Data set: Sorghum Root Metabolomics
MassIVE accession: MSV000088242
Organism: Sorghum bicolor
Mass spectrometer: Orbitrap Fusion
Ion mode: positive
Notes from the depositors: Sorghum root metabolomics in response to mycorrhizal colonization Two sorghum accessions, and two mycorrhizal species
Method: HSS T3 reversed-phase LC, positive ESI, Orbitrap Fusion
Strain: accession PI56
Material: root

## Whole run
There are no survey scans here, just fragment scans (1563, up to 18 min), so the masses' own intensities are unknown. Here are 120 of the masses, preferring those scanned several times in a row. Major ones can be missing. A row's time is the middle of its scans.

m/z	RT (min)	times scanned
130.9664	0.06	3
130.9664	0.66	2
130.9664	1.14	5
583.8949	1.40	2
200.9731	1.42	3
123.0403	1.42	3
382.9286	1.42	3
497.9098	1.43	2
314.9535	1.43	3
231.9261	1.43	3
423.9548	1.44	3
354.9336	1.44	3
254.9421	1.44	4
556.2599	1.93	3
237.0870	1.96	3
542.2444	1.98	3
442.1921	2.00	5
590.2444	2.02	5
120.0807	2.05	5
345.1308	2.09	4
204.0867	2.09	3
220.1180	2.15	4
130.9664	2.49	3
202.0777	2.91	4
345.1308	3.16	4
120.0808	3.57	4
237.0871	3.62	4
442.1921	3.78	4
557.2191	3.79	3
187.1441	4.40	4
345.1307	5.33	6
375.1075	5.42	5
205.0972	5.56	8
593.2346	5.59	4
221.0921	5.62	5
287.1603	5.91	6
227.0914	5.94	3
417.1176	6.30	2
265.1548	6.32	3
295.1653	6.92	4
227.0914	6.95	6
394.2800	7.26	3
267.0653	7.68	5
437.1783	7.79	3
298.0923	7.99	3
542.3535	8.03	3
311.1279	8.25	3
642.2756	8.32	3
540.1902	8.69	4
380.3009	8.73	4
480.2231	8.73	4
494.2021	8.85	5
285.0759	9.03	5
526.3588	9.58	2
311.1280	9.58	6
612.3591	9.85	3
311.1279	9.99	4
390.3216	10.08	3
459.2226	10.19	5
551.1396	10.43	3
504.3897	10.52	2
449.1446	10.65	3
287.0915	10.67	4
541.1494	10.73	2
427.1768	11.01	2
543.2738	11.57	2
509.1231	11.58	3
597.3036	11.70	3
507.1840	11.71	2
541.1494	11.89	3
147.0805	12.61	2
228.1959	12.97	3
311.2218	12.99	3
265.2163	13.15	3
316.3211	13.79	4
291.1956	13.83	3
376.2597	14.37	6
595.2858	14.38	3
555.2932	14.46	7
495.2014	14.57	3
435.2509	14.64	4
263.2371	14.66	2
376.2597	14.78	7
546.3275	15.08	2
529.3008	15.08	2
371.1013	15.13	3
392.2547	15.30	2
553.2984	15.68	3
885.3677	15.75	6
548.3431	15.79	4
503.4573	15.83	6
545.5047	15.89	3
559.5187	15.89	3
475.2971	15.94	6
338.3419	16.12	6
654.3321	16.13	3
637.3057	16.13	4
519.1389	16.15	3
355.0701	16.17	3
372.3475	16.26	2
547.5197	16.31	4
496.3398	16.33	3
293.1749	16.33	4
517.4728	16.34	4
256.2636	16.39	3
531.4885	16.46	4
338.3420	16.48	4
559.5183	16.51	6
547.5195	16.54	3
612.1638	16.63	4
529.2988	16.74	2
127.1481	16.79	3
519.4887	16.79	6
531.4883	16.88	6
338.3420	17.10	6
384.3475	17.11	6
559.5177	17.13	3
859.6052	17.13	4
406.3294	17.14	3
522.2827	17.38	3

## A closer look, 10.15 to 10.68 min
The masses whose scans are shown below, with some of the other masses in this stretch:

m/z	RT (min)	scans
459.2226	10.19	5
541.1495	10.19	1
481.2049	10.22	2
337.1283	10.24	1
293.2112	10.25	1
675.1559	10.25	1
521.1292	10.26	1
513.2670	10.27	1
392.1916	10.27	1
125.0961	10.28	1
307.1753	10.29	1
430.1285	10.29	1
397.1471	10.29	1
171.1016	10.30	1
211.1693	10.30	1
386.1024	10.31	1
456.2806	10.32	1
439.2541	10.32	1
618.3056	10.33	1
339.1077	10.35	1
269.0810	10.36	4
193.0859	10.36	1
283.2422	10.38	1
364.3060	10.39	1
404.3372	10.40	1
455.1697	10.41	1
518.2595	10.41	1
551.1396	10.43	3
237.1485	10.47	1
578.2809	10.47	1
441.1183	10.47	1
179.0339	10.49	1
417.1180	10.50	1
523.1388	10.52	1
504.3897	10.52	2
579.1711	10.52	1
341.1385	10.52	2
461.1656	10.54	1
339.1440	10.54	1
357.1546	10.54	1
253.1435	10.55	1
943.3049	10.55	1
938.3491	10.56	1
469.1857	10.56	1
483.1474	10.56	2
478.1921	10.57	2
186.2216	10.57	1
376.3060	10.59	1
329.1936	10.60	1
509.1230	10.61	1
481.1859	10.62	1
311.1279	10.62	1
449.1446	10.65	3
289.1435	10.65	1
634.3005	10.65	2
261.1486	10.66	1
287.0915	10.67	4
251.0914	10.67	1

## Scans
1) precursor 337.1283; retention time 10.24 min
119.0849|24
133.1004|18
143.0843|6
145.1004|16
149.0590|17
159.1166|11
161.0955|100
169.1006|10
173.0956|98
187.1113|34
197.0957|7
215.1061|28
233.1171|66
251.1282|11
Ion C17H21O7+, likely [M+H]+ of C17H20O7; structure open. Confidence 0.96.
Peaks:
233.1171 C14H17O3+ (C3H4O4 lost)
215.1061 C14H15O2+ (C3H6O5 lost)
197.0957 C14H13O+ (C3H8O6 lost)
187.1113 C13H15O+ (C4H6O6 lost)
173.0956 C12H13O+ (C5H8O6 lost)
169.1006 C13H13+ (C4H8O7 lost)
161.0955 C11H13O+ (C6H8O6 lost)
159.1166 C12H15+ (C5H6O7 lost)
149.0590 C9H9O2+ (C8H12O5 lost)
145.1004 C11H13+ (C6H8O7 lost)
143.0843 C11H11+ (C6H10O7 lost)
133.1004 C10H13+
119.0849 C9H11+

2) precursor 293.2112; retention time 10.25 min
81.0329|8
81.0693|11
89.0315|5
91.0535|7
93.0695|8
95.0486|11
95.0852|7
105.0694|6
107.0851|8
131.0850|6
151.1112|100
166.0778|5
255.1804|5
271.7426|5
Ion formula C18H29O3+; adduct and structure open. Confidence 1.00.
Possible structures for C18H28O3 [M+H]+ (probability):
0.12 CCCCCc1ccc(C=CCCCCCCC(=O)O)o1 (in silico)
0.88 not listed
Peaks:
151.1112 C10H15O+ (C8H14O2 lost)
131.0850 C10H11+ (C8H18O3 lost)
107.0851 C8H11+ (C10H18O3 lost)
105.0694 C8H9+ (C10H20O3 lost)
95.0852 C7H11+ (C11H18O3 lost)
95.0486 C6H7O+ (C12H22O2 lost)
93.0695 C7H9+
91.0535 C7H7+
81.0693 C6H9+
81.0329 C5H5O+

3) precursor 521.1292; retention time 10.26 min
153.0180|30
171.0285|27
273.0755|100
Ion formula C24H25O13+; adduct and structure open. Confidence 1.00. Class: Flavonoids.
Peaks:
273.0755 C15H13O5+
171.0285 C7H7O5+
153.0180 C7H5O4+

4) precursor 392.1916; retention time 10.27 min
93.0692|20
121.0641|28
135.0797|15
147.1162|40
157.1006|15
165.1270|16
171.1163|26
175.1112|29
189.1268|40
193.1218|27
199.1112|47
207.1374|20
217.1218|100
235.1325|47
Likely CC(CC=CCC(C)C(CC(=O)O)OC(=O)CC(=O)O)C(O)CC(=O)O or a close isomer (C17H26O9, [M+NH4]+). Confidence 0.73.
Peaks:
235.1325 C14H19O3+
217.1218 C14H17O2+
207.1374 C13H19O2+ (C4H11NO7 lost)
199.1112 C14H15O+
193.1218 C12H17O2+ (C5H13NO7 lost)
189.1268 C13H17O+
175.1112 C12H15O+
171.1163 C13H15+
165.1270 C11H17O+
157.1006 C12H13+
147.1162 C11H15+
135.0797 C9H11O+
121.0641 C8H9O+
93.0692 C7H9+

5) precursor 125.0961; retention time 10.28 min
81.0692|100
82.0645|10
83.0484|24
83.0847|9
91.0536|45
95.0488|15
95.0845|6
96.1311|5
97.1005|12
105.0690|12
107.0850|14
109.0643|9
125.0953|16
Ion C8H13O+, likely [M+H]+ of C8H12O; structure open. Confidence 0.92.
Possible structures for C8H12O [M+H]+ (probability):
0.06 3,4-dimethyl-2-methylidenecyclopentan-1-one, C=C1C(=O)CC(C)C1C
0.04 4,4-dimethyl-2-methylidenecyclopentan-1-one, C=C1CC(C)(C)CC1=O
0.90 not listed
Peaks:
125.0953 C8H13O+ precursor
109.0643 C7H9O+ (CH4 lost)
107.0850 C8H11+ (H2O lost)
97.1005 C7H13+ (CO lost)
95.0845 C7H11+ (CH2O lost)
95.0488 C6H7O+ (C2H6 lost)
91.0536 C7H7+
83.0847 C6H11+ (C2H2O lost)
83.0484 C5H7O+ (C3H6 lost)
81.0692 C6H9+ (C2H4O lost)

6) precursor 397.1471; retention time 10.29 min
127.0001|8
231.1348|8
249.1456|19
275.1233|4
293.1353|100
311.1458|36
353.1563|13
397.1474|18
Elutes with scan 4, and together they fit one molecule, C17H26O9, as [M+NH4]+ there and [M+Na]+ here. The ion is then C17H26NaO9+.
Peaks:
397.1474 C17H26NaO9+ precursor
353.1563 C16H26NaO7+ (CO2 lost)
311.1458 C14H24NaO6+ (C3H2O3 lost)
293.1353 C14H22NaO5+ (C3H4O4 lost)
275.1233 C14H20NaO4+ (C3H6O5 lost)
249.1456 C13H22NaO3+ (C4H4O6 lost)
231.1348 C13H20NaO2+ (C4H6O7 lost)
127.0001 C3H4NaO4+

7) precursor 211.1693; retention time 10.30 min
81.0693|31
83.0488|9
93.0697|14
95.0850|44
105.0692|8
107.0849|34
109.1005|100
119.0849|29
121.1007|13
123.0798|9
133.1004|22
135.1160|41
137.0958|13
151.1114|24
Ion formula C13H23O2+; adduct and structure open. Confidence 1.00.
Peaks:
151.1114 C10H15O+ (C3H8O lost)
137.0958 C9H13O+ (C4H10O lost)
135.1160 C10H15+ (C3H8O2 lost)
133.1004 C10H13+
123.0798 C8H11O+ (C5H12O lost)
121.1007 C9H13+ (C4H10O2 lost)
109.1005 C8H13+ (C5H10O2 lost)
107.0849 C8H11+ (C5H12O2 lost)
105.0692 C8H9+
95.0850 C7H11+ (C6H12O2 lost)
93.0697 C7H9+ (C6H14O2 lost)
83.0488 C5H7O+ (C8H16O lost)
81.0693 C6H9+ (C7H14O2 lost)

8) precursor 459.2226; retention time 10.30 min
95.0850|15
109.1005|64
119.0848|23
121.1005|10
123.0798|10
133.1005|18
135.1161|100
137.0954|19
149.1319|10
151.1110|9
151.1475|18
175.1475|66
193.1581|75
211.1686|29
[M+H]+ of C22H34O10; a weak lead is CC1=CC(=O)CC(C)(C)C1CCC(C)OC1OC(COC(=O)CC(=O)O)C(O)C(O)C1O or something close to it. Confidence 0.69.
Peaks:
211.1686 C13H23O2+
193.1581 C13H21O+
175.1475 C13H19+
151.1475 C11H19+
151.1110 C10H15O+
149.1319 C11H17+
137.0954 C9H13O+
135.1161 C10H15+
133.1005 C10H13+
123.0798 C8H11O+
121.1005 C9H13+
119.0848 C9H11+
109.1005 C8H13+
95.0850 C7H11+

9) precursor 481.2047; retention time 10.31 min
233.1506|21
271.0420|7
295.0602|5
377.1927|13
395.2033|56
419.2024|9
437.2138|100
Elutes with scan 8, and together they fit one molecule, C22H34O10, as [M+H]+ there and [M+Na]+ here. Going by this scan only: Losses from the precursor: CO2 to 437.2138, C3H2O3 to 395.2033. Candidate ion formulas, none certain: C22H34NaO10+ 0.68. Top candidate: [M+Na]+ of C22H34O10. Under C22H34NaO10+: fragment formulas: 437.2138 C21H34NaO8+, 419.2024 C21H32NaO7+, 395.2033 C19H32NaO7+, 377.1927 C19H30NaO6+, 271.0420 C9H12NaO8+, 233.1506 C13H22NaO2+. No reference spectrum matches.

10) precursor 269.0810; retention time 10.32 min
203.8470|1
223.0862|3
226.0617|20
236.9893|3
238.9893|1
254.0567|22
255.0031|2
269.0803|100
Ion C16H13O4+, likely [M+H]+ of C16H12O4; structure open. Confidence 0.97. Class: Flavonoids.
Possible structures for C16H12O4 [M+H]+ (probability):
0.09 Tectochrysin, COc1cc(O)c2c(=O)cc(-c3ccccc3)oc2c1
0.03 Trigraecum, COc1cc2c(=O)cc(-c3ccccc3)oc2cc1O
0.03 4'-Hydroxy-3'-Methoxyflavone, COc1cc(-c2cc(=O)c3ccccc3o2)ccc1O
0.85 not listed
Peaks:
269.0803 C16H13O4+ precursor
254.0567 C15H10O4+•
226.0617 C14H10O3+•

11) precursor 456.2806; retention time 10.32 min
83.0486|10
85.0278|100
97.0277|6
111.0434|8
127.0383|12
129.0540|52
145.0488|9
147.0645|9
[M+NH4]+ of C20H38O10; a weak lead is CCCCCCCCOC1OC(COC2OC(C)C(O)C(O)C2O)C(O)C(O)C1O or something close to it. Confidence 0.51. Class: Fatty Acyls.
Possible structures for C20H38O10 [M+NH4]+ (probability):
0.17 CCCCCCCCOC1OC(COC2OC(C)C(O)C(O)C2O)C(O)C(O)C1O
0.05 CCCCCCCCOC1OC(CO)C(O)C(O)C1OC1OC(C)C(O)C(O)C1O
0.05 CCCCCCCCOC1OC(CO)C(OC2OC(C)C(O)C(O)C2O)C(O)C1O
0.04 CCCCCCCCOC1OC(CO)C(O)C(OC2OC(C)C(O)C(O)C2O)C1O
0.69 not listed
Peaks:
147.0645 C6H11O4+
145.0488 C6H9O4+
129.0540 C6H9O3+
127.0383 C6H7O3+
111.0434 C6H7O2+
97.0277 C5H5O2+
85.0278 C4H5O2+
83.0486 C5H7O+

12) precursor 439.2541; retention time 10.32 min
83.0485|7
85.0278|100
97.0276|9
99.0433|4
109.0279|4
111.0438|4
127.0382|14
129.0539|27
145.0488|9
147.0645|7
Appears at about the same time as scan 11, and the two masses fit one molecule, C20H38O10, as [M+NH4]+ there and [M+H]+ here. So this ion is probably C20H39O10+.
Possible structures for C20H38O10 [M+H]+ (probability):
0.11 CCCCCCCCOC1OC(CO)C(O)C(O)C1OC1OC(C)C(O)C(O)C1O
0.04 CCCCCCCCOC1OC(CO)C(OC2OC(C)C(O)C(O)C2O)C(O)C1O
0.04 CCCCCCCCOC1OC(COC2OC(C)C(O)C(O)C2O)C(O)C(O)C1O
0.03 CCCCCCCCOC1OC(CO)C(O)C(OC2OC(C)C(O)C(O)C2O)C1O
0.78 not listed
Peaks:
147.0645 C6H11O4+
145.0488 C6H9O4+
129.0539 C6H9O3+
127.0382 C6H7O3+
111.0438 C6H7O2+
109.0279 C6H5O2+
99.0433 C5H7O2+
97.0276 C5H5O2+
85.0278 C4H5O2+
83.0485 C5H7O+

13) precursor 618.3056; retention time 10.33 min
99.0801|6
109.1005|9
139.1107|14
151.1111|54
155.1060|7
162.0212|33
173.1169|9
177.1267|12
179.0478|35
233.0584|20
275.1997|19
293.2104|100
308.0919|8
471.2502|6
Ion C28H48N3O10S+, likely [M+H]+ of C28H47N3O10S; structure open. Confidence 0.92. Class: Carboxylic acids and derivatives.
Possible structures for C28H47N3O10S [M+H]+ (probability):
0.13 CCCCCC(=O)C=CC(SCC(NC(=O)CCC(N)C(=O)O)C(=O)NCC(=O)O)C(O)CCCCCCCC(=O)O (in silico)
0.03 CCCCCC(=O)CC(SCC(NC(=O)CCC(N)C(=O)O)C(=O)NCC(=O)O)C1OC1CCCCCCCC(=O)O (in silico)
0.84 not listed
Peaks:
471.2502 C23H39N2O6S+ (C5H9NO4 lost)
293.2104 C18H29O3+
275.1997 C18H27O2+
177.1267 C12H17O+
173.1169 C9H17O3+
162.0212 C5H8NO3S+
155.1060 C9H15O2+
151.1111 C10H15O+
139.1107 C9H15O+
109.1005 C8H13+
99.0801 C6H11O+

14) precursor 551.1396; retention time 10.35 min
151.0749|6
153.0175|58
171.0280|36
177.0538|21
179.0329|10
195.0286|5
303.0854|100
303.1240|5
Ion C25H27O14+, likely [M+H]+ of C25H26O14; structure open. Confidence 0.99. Class: Flavonoids.
Possible structures for C25H26O14 [M+H]+ (probability):
0.19 COc1ccc(C2CC(=O)c3c(O)cc(OC4OC(COC(=O)CC(=O)O)C(O)C(O)C4O)cc3O2)cc1O (in silico)
0.81 not listed
Peaks:
303.0854 C16H15O6+
195.0286 C9H7O5+
179.0329 C9H7O4+
177.0538 C10H9O3+
171.0280 C7H7O5+
153.0175 C7H5O4+
151.0749 C9H11O2+

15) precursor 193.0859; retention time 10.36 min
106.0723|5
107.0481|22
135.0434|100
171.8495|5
Ion C11H13O3+, likely [M+H]+ of C11H12O3; structure open. Confidence 0.91.
Possible structures for C11H12O3 [M+H]+ (probability):
0.33 Piperonyl acetone, CC(=O)CCc1ccc2c(c1)OCO2
0.08 Helional, CC(C=O)Cc1ccc2c(c1)OCO2
0.59 not listed
Peaks:
135.0434 C8H7O2+ (C3H6O lost)
107.0481 C7H7O+ (C4H6O2 lost)

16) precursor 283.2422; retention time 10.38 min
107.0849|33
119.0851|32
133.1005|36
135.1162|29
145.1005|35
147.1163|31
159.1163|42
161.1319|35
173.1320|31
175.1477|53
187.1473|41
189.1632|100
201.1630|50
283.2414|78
Ion formula C21H31+; adduct and structure open. Confidence 0.99.
Possible structures (probability):
0.23 C=CC1CCC2C3C(O)CC4CC(O)CCC4(C)C3CCC12C as [M+H-2H2O]+
0.07 C=CC1CCC2C3CCC4CC(O)CCC4(C)C3CC(O)C12C as [M+H-2H2O]+
0.05 C=CC1CCC2C(=CC=C3CCCCC3=C)CCCC12C as [M+H]+
0.65 not listed
Peaks:
283.2414 C21H31+ precursor
201.1630 C15H21+ (C6H10 lost)
189.1632 C14H21+ (C7H10 lost)
187.1473 C14H19+ (C7H12 lost)
175.1477 C13H19+ (C8H12 lost)
173.1320 C13H17+ (C8H14 lost)
161.1319 C12H17+ (C9H14 lost)
159.1163 C12H15+ (C9H16 lost)
147.1163 C11H15+ (C10H16 lost)
145.1005 C11H13+ (C10H18 lost)
135.1162 C10H15+ (C11H16 lost)
133.1005 C10H13+ (C11H18 lost)
119.0851 C9H11+ (C12H20 lost)
107.0849 C8H11+ (C13H20 lost)

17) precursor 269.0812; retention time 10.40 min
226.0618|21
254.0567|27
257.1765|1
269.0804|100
Ion C16H13O4+, likely [M+H]+ of C16H12O4; structure open. Confidence 0.80.
Possible structures for C16H12O4 [M+H]+ (probability):
0.27 Tectochrysin, COc1cc(O)c2c(=O)cc(-c3ccccc3)oc2c1
0.03 8-Hydroxy-1-methoxy-3-methylanthraquinone, COc1cc(C)cc2c1C(=O)c1c(O)cccc1C2=O
0.70 not listed
Peaks:
269.0804 C16H13O4+ precursor
254.0567 C15H10O4+•
226.0618 C14H10O3+•

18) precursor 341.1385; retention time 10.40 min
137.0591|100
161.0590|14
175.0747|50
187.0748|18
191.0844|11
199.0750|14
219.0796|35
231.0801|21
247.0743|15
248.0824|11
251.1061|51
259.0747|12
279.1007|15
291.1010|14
Ion formula C20H21O5+; adduct and structure open. Confidence 1.00.
Peaks:
291.1010 C19H15O3+
279.1007 C18H15O3+ (C2H6O2 lost)
259.0747 C18H11O2+
251.1061 C17H15O2+ (C3H6O3 lost)
248.0824 C17H12O2+•
247.0743 C17H11O2+
231.0801 C17H11O+
219.0796 C16H11O+ (C4H10O4 lost)
199.0750 C13H11O2+ (C7H10O3 lost)
191.0844 C15H11+ (C5H10O5 lost)
187.0748 C12H11O2+ (C8H10O3 lost)
175.0747 C11H11O2+ (C9H10O3 lost)
161.0590 C10H9O2+ (C10H12O3 lost)
137.0591 C8H9O2+

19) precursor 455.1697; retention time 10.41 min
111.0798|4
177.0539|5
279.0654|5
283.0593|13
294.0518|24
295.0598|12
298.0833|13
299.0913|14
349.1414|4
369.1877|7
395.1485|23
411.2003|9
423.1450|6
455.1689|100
Fragments with one fitting formula: 111.0798 C7H11O+. No confident formula. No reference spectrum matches.

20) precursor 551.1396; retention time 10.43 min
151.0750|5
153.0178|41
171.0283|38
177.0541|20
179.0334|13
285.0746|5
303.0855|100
Ion C25H27O14+, likely [M+H]+ of C25H26O14; structure open. Confidence 0.99. Class: Flavonoids.
Possible structures for C25H26O14 [M+H]+ (probability):
0.19 COc1ccc(C2CC(=O)c3c(O)cc(OC4OC(COC(=O)CC(=O)O)C(O)C(O)C4O)cc3O2)cc1O (in silico)
0.81 not listed
Peaks:
303.0855 C16H15O6+
285.0746 C16H13O5+
179.0334 C9H7O4+
177.0541 C10H9O3+
171.0283 C7H7O5+
153.0178 C7H5O4+
151.0750 C9H11O2+

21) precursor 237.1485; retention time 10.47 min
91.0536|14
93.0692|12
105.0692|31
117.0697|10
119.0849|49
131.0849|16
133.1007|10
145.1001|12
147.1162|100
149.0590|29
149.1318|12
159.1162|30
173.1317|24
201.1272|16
Ion C14H21O3+, likely [M+H]+ of C14H20O3; structure open. Confidence 0.91.
Peaks:
201.1272 C14H17O+ (2 H2O lost)
173.1317 C13H17+ (CH2O2 + H2O lost)
159.1162 C12H15+ (C2H6O3 lost)
149.1318 C11H17+ (C3H4O3 lost)
149.0590 C9H9O2+ (C5H12O lost)
147.1162 C11H15+ (C3H6O3 lost)
145.1001 C11H13+ (C3H8O3 lost)
133.1007 C10H13+ (C4H8O3 lost)
131.0849 C10H11+ (C4H10O3 lost)
119.0849 C9H11+ (C5H10O3 lost)
117.0697 C9H9+ (C5H12O3 lost)
105.0692 C8H9+ (C6H12O3 lost)
93.0692 C7H9+ (C7H12O3 lost)
91.0536 C7H7+ (C7H14O3 lost)

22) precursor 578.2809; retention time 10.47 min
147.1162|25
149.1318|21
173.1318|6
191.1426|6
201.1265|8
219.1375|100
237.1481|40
Ion C26H44NO13+, likely [M+NH4]+ of C26H40O13; structure open. Confidence 0.99.
Peaks:
237.1481 C14H21O3+
219.1375 C14H19O2+
201.1265 C14H17O+
191.1426 C13H19O+
173.1318 C13H17+
149.1318 C11H17+
147.1162 C11H15+

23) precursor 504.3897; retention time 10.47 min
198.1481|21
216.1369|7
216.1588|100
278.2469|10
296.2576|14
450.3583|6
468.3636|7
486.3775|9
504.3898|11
Tentative composition C27H54NO7+. Confidence 0.78.
Peaks:
504.3898 C27H54NO7+ precursor
486.3775 C27H52NO6+ (H2O lost)
296.2576 C18H34NO2+
216.1588 C11H22NO3+
216.1369 C14H18NO+
198.1481 C11H20NO2+

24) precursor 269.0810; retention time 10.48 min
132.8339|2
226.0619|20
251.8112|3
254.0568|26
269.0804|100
Ion C16H13O4+, likely [M+H]+ of C16H12O4; structure open. Confidence 0.90.
Possible structures for C16H12O4 [M+H]+ (probability):
0.07 Trigraecum, COc1cc2c(=O)cc(-c3ccccc3)oc2cc1O
0.05 4'-Hydroxy-3'-Methoxyflavone, COc1cc(-c2cc(=O)c3ccccc3o2)ccc1O
0.04 Tectochrysin, COc1cc(O)c2c(=O)cc(-c3ccccc3)oc2c1
0.84 not listed
Peaks:
269.0804 C16H13O4+ precursor
254.0568 C15H10O4+•
226.0619 C14H10O3+•

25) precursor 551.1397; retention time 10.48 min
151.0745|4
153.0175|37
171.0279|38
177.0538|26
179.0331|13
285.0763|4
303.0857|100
Ion C25H27O14+, likely [M+H]+ of C25H26O14; structure open. Confidence 0.99. Class: Flavonoids.
Possible structures for C25H26O14 [M+H]+ (probability):
0.19 COc1ccc(C2CC(=O)c3c(O)cc(OC4OC(COC(=O)CC(=O)O)C(O)C(O)C4O)cc3O2)cc1O (in silico)
0.81 not listed
Peaks:
303.0857 C16H15O6+
179.0331 C9H7O4+
177.0538 C10H9O3+
171.0279 C7H7O5+
153.0175 C7H5O4+
151.0745 C9H11O2+

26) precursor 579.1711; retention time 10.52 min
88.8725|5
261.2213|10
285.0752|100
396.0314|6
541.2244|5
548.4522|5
Ion formula C27H31O14+; adduct and structure open. Confidence 0.98.
Peaks:
285.0752 C16H13O5+

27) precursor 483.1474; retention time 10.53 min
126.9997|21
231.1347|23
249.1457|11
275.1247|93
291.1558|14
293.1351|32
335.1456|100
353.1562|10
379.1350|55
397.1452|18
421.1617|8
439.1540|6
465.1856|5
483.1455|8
Ion C20H28NaO12+, likely [M+Na]+ of C20H28O12; structure open. Confidence 0.98.
Peaks:
483.1455 C20H28NaO12+ precursor
397.1452 C17H26NaO9+ (C3H2O3 lost)
379.1350 C17H24NaO8+ (C3H4O4 lost)
353.1562 C16H26NaO7+ (C4H2O5 lost)
335.1456 C16H24NaO6+ (C4H4O6 lost)
293.1351 C14H22NaO5+ (C6H6O7 lost)
291.1558 C15H24NaO4+ (C5H4O8 lost)
275.1247 C14H20NaO4+
249.1457 C13H22NaO3+
231.1347 C13H20NaO2+
126.9997 C3H4NaO4+

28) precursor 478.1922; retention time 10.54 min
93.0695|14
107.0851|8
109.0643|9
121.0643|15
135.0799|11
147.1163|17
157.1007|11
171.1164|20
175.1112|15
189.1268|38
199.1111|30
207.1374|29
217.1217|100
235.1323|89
Comes out with scan 27, and the two masses fit one molecule, C20H28O12, as [M+Na]+ there and [M+NH4]+ here. That would make the ion C20H32NO12+.
Peaks:
235.1323 C14H19O3+
217.1217 C14H17O2+
207.1374 C13H19O2+
199.1111 C14H15O+
189.1268 C13H17O+
175.1112 C12H15O+
171.1164 C13H15+
157.1007 C12H13+
147.1163 C11H15+
135.0799 C9H11O+
121.0643 C8H9O+
109.0643 C7H9O+
107.0851 C8H11+
93.0695 C7H9+

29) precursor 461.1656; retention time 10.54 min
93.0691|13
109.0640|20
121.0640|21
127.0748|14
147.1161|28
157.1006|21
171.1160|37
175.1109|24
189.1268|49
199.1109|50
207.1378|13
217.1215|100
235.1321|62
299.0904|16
Elutes with scan 27, and together they fit one molecule, C20H28O12, as [M+Na]+ there and [M+H]+ here. That would make the ion C20H29O12+.
Peaks:
299.0904 C17H15O5+
235.1321 C14H19O3+
217.1215 C14H17O2+
207.1378 C13H19O2+
199.1109 C14H15O+
189.1268 C13H17O+
175.1109 C12H15O+
171.1160 C13H15+
157.1006 C12H13+
147.1161 C11H15+
127.0748 C7H11O2+
121.0640 C8H9O+
109.0640 C7H9O+
93.0691 C7H9+

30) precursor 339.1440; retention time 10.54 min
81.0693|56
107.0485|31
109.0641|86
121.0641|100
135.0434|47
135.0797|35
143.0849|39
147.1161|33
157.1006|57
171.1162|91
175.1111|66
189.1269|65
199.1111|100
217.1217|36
Ion C17H23O7+, likely [M+H]+ of C17H22O7; structure open. Confidence 0.85.
Peaks:
217.1217 C14H17O2+ (C3H6O5 lost)
199.1111 C14H15O+ (C3H8O6 lost)
189.1269 C13H17O+ (C4H6O6 lost)
175.1111 C12H15O+ (C5H8O6 lost)
171.1162 C13H15+ (C4H8O7 lost)
157.1006 C12H13+ (C5H10O7 lost)
147.1161 C11H15+ (C6H8O7 lost)
143.0849 C11H11+ (C6H12O7 lost)
135.0797 C9H11O+
135.0434 C8H7O2+
121.0641 C8H9O+
109.0641 C7H9O+
107.0485 C7H7O+
81.0693 C6H9+

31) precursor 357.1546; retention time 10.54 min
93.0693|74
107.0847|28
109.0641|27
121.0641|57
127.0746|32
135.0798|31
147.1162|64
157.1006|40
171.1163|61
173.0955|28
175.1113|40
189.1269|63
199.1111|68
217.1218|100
Ion C17H25O8+, likely [M+H]+ of C17H24O8; structure open. Confidence 0.81.
Peaks:
217.1218 C14H17O2+ (C3H8O6 lost)
199.1111 C14H15O+
189.1269 C13H17O+ (C4H8O7 lost)
175.1113 C12H15O+ (C5H10O7 lost)
173.0955 C12H13O+ (C5H12O7 lost)
171.1163 C13H15+ (C4H10O8 lost)
157.1006 C12H13+
147.1162 C11H15+
135.0798 C9H11O+
127.0746 C7H11O2+
121.0641 C8H9O+
109.0641 C7H9O+
107.0847 C8H11+
93.0693 C7H9+

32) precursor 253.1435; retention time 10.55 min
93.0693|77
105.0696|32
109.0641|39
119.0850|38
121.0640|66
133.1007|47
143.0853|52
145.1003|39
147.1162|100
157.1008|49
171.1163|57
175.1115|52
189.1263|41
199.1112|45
Ion formula C14H21O4+; adduct and structure open. Confidence 1.00.
Peaks:
199.1112 C14H15O+ (3 H2O lost)
189.1263 C13H17O+ (CH2O2 + H2O lost)
175.1115 C12H15O+ (C2H6O3 lost)
171.1163 C13H15+
157.1008 C12H13+
147.1162 C11H15+ (C3H6O4 lost)
145.1003 C11H13+ (C3H8O4 lost)
143.0853 C11H11+
133.1007 C10H13+ (C4H8O4 lost)
121.0640 C8H9O+ (C6H12O3 lost)
119.0850 C9H11+ (C5H10O4 lost)
109.0641 C7H9O+ (C7H12O3 lost)
105.0696 C8H9+ (C6H12O4 lost)
93.0693 C7H9+ (C7H12O4 lost)

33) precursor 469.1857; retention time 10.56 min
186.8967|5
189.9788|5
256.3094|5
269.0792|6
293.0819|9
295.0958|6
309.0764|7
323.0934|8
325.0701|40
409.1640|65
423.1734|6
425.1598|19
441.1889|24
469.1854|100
Tentative composition C26H29O8+. Confidence 0.67.
Peaks:
469.1854 C26H29O8+ precursor
441.1889 C25H29O7+ (CO lost)
409.1640 C24H25O6+ (C2H4O2 lost)
325.0701 C18H13O6+ (C8H16O2 lost)
295.0958 C18H15O4+ (C8H14O4 lost)
269.0792 C16H13O4+

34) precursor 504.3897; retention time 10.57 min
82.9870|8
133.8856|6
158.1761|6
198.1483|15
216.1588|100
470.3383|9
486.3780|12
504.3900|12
Tentative composition C27H54NO7+. Confidence 0.78.
Peaks:
504.3900 C27H54NO7+ precursor
486.3780 C27H52NO6+ (H2O lost)
216.1588 C11H22NO3+
198.1483 C11H20NO2+

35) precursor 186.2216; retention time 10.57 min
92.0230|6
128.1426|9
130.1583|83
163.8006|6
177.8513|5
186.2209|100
Ion formula C12H28N+; adduct and structure open. Confidence 1.00. Class: Organonitrogen compounds.
Peaks:
186.2209 C12H28N+ precursor
130.1583 C8H20N+ (C4H8 lost)
128.1426 C8H18N+ (C4H10 lost)

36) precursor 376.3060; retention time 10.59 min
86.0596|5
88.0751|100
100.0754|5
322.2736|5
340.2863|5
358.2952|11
Ion formula C20H42NO5+; adduct and structure open. Confidence 0.98.
Peaks:
322.2736 C20H36NO2+ (3 H2O lost)
100.0754 C5H10NO+
88.0751 C4H10NO+
86.0596 C4H8NO+

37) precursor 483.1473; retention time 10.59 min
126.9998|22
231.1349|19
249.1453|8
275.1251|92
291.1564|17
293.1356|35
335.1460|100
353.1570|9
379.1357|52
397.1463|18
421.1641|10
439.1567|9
Ion C20H28NaO12+, likely [M+Na]+ of C20H28O12; structure open. Confidence 0.98.
Peaks:
439.1567 C19H28NaO10+ (CO2 lost)
397.1463 C17H26NaO9+ (C3H2O3 lost)
379.1357 C17H24NaO8+ (C3H4O4 lost)
353.1570 C18H25O7+ (C2H3NaO5 lost)
335.1460 C16H24NaO6+ (C4H4O6 lost)
293.1356 C14H22NaO5+ (C6H6O7 lost)
291.1564 C15H24NaO4+ (C5H4O8 lost)
275.1251 C14H20NaO4+
249.1453 C13H22NaO3+
231.1349 C13H20NaO2+
126.9998 C3H4NaO4+

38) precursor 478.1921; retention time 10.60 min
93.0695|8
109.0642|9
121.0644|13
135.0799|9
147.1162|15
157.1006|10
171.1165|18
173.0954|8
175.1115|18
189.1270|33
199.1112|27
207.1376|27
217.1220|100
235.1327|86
Appears at about the same time as scan 27, and the two masses fit one molecule, C20H28O12, as [M+Na]+ there and [M+NH4]+ here. That would make the ion C20H32NO12+.
Peaks:
235.1327 C14H19O3+
217.1220 C14H17O2+
207.1376 C13H19O2+
199.1112 C14H15O+
189.1270 C13H17O+
175.1115 C12H15O+
173.0954 C12H13O+
171.1165 C13H15+
157.1006 C12H13+
147.1162 C11H15+
135.0799 C9H11O+
121.0644 C8H9O+
109.0642 C7H9O+
93.0695 C7H9+

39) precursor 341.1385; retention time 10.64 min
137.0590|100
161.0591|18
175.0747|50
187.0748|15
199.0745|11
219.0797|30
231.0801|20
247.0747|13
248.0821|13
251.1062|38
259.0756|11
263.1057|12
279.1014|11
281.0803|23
Ion formula C20H21O5+; adduct and structure open. Confidence 1.00.
Peaks:
281.0803 C17H13O4+ (C3H8O lost)
263.1057 C18H15O2+ (C2H6O3 lost)
251.1062 C17H15O2+ (C3H6O3 lost)
248.0821 C17H12O2+•
247.0747 C17H11O2+
231.0801 C17H11O+
219.0797 C16H11O+ (C4H10O4 lost)
199.0745 C13H11O2+ (C7H10O3 lost)
187.0748 C12H11O2+ (C8H10O3 lost)
175.0747 C11H11O2+ (C9H10O3 lost)
161.0591 C10H9O2+ (C10H12O3 lost)
137.0590 C8H9O2+

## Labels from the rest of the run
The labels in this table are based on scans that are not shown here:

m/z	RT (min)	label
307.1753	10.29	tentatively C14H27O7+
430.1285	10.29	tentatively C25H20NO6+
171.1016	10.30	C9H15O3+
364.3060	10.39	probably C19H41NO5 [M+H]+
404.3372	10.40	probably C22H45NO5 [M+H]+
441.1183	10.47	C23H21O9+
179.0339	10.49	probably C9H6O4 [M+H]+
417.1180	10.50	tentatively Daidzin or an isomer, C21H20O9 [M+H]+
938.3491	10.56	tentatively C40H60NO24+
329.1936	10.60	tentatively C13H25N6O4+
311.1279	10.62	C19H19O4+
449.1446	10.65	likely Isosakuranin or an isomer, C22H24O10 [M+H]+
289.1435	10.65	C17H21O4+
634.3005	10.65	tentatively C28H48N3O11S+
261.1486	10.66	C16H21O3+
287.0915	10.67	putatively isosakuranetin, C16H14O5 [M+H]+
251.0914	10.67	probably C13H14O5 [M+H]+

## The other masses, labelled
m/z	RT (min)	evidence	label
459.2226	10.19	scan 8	tentatively CC1=CC(=O)CC(C)(C)C1CCC(C)OC1OC(COC(=O)CC(=O)O)C(O)C(O)C1O or an isomer, C22H34O10 [M+H]+
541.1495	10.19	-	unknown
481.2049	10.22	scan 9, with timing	probably [M+Na]+ of the molecule that gives 459.2226 (C22H34O10)
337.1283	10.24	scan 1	probably C17H20O7 [M+H]+
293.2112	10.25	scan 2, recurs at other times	C18H29O3+ (perhaps background, or a peak's tail)
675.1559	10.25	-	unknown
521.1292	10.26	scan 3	C24H25O13+
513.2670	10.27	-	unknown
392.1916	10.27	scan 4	likely CC(CC=CCC(C)C(CC(=O)O)OC(=O)CC(=O)O)C(O)CC(=O)O or an isomer, C17H26O9 [M+NH4]+
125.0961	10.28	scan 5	probably C8H12O [M+H]+
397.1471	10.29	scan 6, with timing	probably [M+Na]+ of the molecule that gives 392.1916 (C17H26O9)
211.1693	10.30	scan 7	C13H23O2+
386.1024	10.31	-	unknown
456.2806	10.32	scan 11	tentatively CCCCCCCCOC1OC(COC2OC(C)C(O)C(O)C2O)C(O)C(O)C1O or an isomer, C20H38O10 [M+NH4]+
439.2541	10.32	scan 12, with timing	probably [M+H]+ of the molecule that gives 456.2806 (C20H38O10)
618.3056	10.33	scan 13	probably C28H47N3O10S [M+H]+
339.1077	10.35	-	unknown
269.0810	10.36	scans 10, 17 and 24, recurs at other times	probably C16H12O4 [M+H]+ (perhaps background, or a peak's tail)
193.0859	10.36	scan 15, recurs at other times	probably C11H12O3 [M+H]+ (perhaps background, or a peak's tail)
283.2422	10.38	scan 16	C21H31+
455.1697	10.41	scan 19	unknown
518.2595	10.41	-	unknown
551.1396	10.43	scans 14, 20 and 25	probably C25H26O14 [M+H]+
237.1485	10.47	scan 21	probably C14H20O3 [M+H]+
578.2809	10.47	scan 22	probably C26H40O13 [M+NH4]+
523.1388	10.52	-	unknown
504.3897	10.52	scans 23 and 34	tentatively C27H54NO7+
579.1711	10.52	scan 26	C27H31O14+
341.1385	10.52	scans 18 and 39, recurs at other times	C20H21O5+ (perhaps background, or a peak's tail)
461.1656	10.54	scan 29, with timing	probably [M+H]+ of the molecule that gives 483.1474 (C20H28O12)
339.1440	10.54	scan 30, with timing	probably [M+H-H2O]+ of the molecule that gives 357.1546 (C17H24O8)
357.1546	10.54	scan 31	probably C17H24O8 [M+H]+
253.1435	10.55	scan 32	C14H21O4+
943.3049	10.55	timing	probably [2M+Na]+ of the molecule that gives 483.1474 (C20H28O12)
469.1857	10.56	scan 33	tentatively C26H29O8+
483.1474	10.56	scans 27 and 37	probably C20H28O12 [M+Na]+
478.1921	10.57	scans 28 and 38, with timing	probably [M+NH4]+ of the molecule that gives 483.1474 (C20H28O12)
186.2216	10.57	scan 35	C12H28N+
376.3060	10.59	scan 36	C20H42NO5+
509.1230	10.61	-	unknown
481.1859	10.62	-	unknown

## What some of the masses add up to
- At 10.19 min, 2 masses probably come from one molecule, tentatively CC1=CC(=O)CC(C)(C)C1CCC(C)OC1OC(COC(=O)CC(=O)O)C(O)C(O)C1O or an isomer (C22H34O10): 459.2226 [M+H]+ and 481.2049 [M+Na]+.
- At 10.27 min, 2 masses probably come from one molecule, likely CC(CC=CCC(C)C(CC(=O)O)OC(=O)CC(=O)O)C(O)CC(=O)O or an isomer (C17H26O9): 392.1916 [M+NH4]+ and 397.1471 [M+Na]+.
- At 10.32 min, 2 masses probably come from one molecule, tentatively CCCCCCCCOC1OC(COC2OC(C)C(O)C(O)C2O)C(O)C(O)C1O or an isomer (C20H38O10): 456.2806 [M+NH4]+ and 439.2541 [M+H]+.
- At 10.54 min, 2 masses probably come from one molecule, C17H24O8: 357.1546 [M+H]+ and 339.1440 [M+H-H2O]+.
- At 10.56 min, 4 masses probably come from one molecule, C20H28O12: 483.1474 [M+Na]+, 461.1656 [M+H]+, 478.1921 [M+NH4]+ and 943.3049 [2M+Na]+.